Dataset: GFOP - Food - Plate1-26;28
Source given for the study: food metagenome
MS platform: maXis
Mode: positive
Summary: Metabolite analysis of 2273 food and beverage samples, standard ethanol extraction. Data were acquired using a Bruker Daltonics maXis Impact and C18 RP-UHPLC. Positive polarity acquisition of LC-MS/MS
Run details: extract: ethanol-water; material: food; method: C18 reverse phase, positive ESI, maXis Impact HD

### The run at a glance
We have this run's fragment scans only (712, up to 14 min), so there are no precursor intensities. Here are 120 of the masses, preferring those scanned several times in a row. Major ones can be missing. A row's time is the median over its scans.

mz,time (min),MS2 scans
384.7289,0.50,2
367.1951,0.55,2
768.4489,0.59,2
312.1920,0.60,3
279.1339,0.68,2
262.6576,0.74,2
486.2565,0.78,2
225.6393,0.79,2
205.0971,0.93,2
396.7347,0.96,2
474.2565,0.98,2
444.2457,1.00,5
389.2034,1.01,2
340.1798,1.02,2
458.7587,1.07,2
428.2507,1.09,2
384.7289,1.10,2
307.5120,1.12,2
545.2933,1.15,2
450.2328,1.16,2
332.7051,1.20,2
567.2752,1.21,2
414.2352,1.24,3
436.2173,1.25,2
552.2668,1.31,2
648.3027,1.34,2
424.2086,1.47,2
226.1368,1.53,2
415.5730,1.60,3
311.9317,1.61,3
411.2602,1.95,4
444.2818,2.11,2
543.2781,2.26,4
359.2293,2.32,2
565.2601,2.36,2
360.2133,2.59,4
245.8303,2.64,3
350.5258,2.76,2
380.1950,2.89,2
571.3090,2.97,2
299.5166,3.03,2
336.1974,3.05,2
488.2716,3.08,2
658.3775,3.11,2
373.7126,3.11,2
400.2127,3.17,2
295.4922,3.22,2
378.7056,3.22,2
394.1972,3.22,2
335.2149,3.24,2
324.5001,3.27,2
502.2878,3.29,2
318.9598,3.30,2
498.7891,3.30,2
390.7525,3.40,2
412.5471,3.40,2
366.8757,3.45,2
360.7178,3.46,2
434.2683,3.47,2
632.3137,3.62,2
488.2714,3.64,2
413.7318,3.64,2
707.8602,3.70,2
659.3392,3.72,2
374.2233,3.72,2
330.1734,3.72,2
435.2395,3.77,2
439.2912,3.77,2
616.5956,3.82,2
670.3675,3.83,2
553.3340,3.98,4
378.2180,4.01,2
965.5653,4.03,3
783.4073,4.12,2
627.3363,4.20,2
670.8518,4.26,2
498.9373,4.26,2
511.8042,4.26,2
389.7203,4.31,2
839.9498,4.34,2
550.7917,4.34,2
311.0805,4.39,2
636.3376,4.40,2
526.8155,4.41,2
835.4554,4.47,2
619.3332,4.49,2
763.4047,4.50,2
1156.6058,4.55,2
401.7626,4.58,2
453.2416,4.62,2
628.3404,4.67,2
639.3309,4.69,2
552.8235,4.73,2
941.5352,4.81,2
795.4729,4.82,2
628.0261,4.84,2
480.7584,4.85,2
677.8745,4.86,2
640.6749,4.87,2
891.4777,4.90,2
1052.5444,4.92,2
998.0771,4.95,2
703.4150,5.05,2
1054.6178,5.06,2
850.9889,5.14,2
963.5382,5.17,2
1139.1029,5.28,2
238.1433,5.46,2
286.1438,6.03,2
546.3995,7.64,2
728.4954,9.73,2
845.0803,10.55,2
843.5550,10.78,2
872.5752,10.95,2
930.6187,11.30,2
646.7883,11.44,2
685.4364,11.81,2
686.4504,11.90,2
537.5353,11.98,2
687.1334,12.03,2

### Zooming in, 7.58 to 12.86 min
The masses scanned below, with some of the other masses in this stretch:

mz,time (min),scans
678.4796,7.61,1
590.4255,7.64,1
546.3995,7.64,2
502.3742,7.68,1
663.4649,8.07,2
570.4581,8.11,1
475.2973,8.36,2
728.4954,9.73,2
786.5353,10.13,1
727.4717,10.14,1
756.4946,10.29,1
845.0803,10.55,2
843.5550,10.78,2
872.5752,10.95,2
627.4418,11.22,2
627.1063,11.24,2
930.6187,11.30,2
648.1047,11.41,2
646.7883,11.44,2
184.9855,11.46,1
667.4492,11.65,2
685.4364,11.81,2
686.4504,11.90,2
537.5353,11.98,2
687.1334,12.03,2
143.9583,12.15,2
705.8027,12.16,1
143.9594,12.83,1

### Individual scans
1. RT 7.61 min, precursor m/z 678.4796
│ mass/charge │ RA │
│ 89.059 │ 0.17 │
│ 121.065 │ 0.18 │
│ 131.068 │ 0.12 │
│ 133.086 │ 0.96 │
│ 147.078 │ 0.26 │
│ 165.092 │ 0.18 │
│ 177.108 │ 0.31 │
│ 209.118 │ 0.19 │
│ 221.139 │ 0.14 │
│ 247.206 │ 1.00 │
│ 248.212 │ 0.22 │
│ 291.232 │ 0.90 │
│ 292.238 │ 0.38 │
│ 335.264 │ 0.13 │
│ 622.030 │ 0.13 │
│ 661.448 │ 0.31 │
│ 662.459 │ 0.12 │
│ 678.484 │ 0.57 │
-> By mass alone: 165.092 C10H13O2+, 89.059 C4H9O2+. Possible markers: 89.059 (polyethylene glycol unit). No confident formula. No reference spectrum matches. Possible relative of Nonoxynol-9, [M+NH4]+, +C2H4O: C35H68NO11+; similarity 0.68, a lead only.

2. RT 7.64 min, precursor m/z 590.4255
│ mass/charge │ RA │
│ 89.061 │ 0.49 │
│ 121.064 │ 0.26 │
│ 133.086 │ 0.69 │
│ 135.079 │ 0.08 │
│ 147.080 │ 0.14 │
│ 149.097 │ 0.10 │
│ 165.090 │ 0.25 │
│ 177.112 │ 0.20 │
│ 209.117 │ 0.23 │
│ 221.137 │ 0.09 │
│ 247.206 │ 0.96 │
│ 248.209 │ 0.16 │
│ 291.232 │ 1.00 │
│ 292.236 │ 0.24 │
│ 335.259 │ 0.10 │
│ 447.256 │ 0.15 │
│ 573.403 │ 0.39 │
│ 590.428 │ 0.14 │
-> Tentatively CCCCCCCCCc1ccc(OCCOCCOCCOCCOCCOCCOCCOCCO)cc1 or a related isomer (C31H56O9, [M+NH4]+). (p = 0.52).
Chance of each structure for C31H56O9 [M+NH4]+: CCCCCCC(C)(C)c1ccc(OCCOCCOCCOCCOCCOCCOCCOCCO)cc1 (19%) | CCCCCCCCCc1ccc(OCCOCCOCCOCCOCCOCCOCCOCCO)cc1 (19%) | other (62%)
Annotated peaks: m/z 590.428 precursor | m/z 573.403 C31H57O9+ (NH3 lost) | m/z 447.256 C22H39O9+ (C9H21N lost) | m/z 291.232 C19H31O2+ | m/z 247.206 C17H27O+ | m/z 209.117 C12H17O3+ | m/z 165.090 C10H13O2+ | m/z 147.080 C10H11O+ | m/z 121.064 C8H9O+

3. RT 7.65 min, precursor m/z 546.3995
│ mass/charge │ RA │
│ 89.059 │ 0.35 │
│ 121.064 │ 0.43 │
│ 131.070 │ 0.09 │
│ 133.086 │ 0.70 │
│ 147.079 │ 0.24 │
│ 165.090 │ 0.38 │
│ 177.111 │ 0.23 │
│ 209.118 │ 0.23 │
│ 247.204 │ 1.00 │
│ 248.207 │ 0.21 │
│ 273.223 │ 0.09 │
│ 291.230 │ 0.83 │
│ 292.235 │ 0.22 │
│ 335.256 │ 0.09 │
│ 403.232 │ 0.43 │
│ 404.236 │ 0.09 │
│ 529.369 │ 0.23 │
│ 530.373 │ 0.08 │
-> Composition C29H56NO8+; not identified further. (p = 1.00).
Annotated peaks: m/z 403.232 C20H35O8+ (C9H21N lost) | m/z 291.230 C19H31O2+ | m/z 273.223 C19H29O+ | m/z 209.118 C12H17O3+ | m/z 165.090 C10H13O2+ | m/z 147.079 C10H11O+ | m/z 131.070 C6H11O3+ | m/z 121.064 C8H9O+

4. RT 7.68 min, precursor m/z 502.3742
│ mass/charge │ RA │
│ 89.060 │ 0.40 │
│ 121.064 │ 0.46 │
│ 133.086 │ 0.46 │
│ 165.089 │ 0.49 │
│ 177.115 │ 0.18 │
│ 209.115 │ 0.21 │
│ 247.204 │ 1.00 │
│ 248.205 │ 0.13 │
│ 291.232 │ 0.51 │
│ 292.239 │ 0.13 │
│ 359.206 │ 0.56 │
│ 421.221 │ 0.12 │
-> Tentatively CCCCCCCCCc1ccc(OCCOCCOCCOCCOCCOCCO)cc1 or a related isomer (C27H48O7, [M+NH4]+). (p = 0.51).
Chance of each structure for C27H48O7 [M+NH4]+: CCCCCCCCCc1ccc(OCCOCCOCCOCCOCCOCCO)cc1 (37%) | CCCCCCC(C)(C)c1ccc(OCCOCCOCCOCCOCCOCCO)cc1 (29%) | CCC(C)CCC(CC)c1ccc(OCCOCCOCCOCCOCCOCCO)cc1 (4%) | other (30%)
Annotated peaks: m/z 359.206 C18H31O7+ (C9H21N lost) | m/z 292.239 C19H32O2+• | m/z 247.204 C17H27O+

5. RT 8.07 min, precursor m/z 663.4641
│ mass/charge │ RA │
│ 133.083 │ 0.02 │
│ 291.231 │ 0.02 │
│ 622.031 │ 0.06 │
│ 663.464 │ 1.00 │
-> Best ion formula, uncertain: C33H68NaO11+. Another ion of the same compound would help confirm this.

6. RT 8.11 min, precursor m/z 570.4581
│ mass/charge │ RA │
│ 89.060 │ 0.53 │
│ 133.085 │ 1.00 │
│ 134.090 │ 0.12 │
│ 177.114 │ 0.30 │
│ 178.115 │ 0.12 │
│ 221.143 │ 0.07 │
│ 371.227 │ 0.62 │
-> Composition C29H64NO9+; not identified further. (p = 0.97).
Annotated peaks: m/z 371.227 C16H35O9+ (C13H29N lost) | m/z 177.114 C11H15NO+• | m/z 89.060 C4H9O2+

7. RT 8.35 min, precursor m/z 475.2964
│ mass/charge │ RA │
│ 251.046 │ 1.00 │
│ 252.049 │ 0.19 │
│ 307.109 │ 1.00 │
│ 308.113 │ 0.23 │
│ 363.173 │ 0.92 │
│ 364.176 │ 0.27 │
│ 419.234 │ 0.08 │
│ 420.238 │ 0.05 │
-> Likely formula C28H43O4P ([M+H]+, ion C28H44O4P+). (p = 0.90).
Annotated peaks: m/z 419.234 C24H36O4P+ (C4H8 lost) | m/z 363.173 C20H28O4P+ (C8H16 lost) | m/z 307.109 C16H20O4P+ (C12H24 lost) | m/z 251.046 C12H12O4P+

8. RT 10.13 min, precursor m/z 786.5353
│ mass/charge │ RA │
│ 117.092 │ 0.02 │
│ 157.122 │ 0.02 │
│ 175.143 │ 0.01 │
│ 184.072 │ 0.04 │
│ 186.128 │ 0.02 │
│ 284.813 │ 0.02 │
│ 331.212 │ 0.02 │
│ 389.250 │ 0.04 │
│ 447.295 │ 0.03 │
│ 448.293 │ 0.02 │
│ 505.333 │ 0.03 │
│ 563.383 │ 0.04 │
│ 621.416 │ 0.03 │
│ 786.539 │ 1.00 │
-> Best ion formula, uncertain: C44H78NNaO7P+. Another ion of the same compound would help confirm this. (p = 0.63).
Annotated peaks: m/z 786.539 precursor | m/z 505.333 C29H48NO4P+• | m/z 448.293 C24H44NNaO3P+ | m/z 186.128 C13H16N+ | m/z 157.122 C9H17O2+ | m/z 117.092 C6H13O2+

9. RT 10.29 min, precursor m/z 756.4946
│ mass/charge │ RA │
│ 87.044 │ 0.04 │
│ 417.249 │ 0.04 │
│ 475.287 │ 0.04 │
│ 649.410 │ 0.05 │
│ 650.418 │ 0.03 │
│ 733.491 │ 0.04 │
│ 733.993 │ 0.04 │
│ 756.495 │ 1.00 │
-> Best ion formula, uncertain: C40H70NO12+. A better scan would help confirm this.

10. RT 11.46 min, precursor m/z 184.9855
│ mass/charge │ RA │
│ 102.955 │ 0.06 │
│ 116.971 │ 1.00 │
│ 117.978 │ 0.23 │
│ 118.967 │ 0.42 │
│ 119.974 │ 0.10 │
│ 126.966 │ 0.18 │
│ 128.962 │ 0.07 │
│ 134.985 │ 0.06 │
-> Reads as inorganic or metal-containing ion. (p = 0.80)

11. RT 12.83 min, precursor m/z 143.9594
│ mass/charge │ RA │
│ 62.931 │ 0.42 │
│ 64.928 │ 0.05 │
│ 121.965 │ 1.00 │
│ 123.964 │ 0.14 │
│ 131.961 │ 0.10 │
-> Reads as inorganic or metal-containing ion. (p = 0.80)

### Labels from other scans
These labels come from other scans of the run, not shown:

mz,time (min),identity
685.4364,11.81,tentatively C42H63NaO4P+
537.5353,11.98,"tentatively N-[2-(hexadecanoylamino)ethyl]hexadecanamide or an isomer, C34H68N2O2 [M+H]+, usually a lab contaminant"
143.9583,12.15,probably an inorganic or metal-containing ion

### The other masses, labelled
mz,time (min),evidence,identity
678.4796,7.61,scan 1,unassigned
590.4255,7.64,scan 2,"tentatively CCCCCCCCCc1ccc(OCCOCCOCCOCCOCCOCCOCCOCCO)cc1 or an isomer, C31H56O9 [M+NH4]+, usually a lab contaminant"
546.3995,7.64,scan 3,C29H56NO8+
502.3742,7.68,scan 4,"tentatively CCCCCCCCCc1ccc(OCCOCCOCCOCCOCCOCCO)cc1 or an isomer, C27H48O7 [M+NH4]+, usually a lab contaminant"
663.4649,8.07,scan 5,tentatively C33H68NaO11+
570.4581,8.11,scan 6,C29H64NO9+
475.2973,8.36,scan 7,probably C28H43O4P [M+H]+
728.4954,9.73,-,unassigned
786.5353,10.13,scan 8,tentatively C44H78NNaO7P+
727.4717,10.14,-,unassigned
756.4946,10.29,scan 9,tentatively C40H70NO12+
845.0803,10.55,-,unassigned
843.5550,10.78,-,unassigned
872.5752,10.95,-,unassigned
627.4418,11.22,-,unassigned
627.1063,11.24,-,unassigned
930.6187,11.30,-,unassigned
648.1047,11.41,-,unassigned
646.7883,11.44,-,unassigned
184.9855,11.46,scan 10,probably an inorganic or metal-containing ion
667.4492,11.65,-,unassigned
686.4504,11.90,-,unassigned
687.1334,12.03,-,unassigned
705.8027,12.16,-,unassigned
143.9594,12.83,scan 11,probably an inorganic or metal-containing ion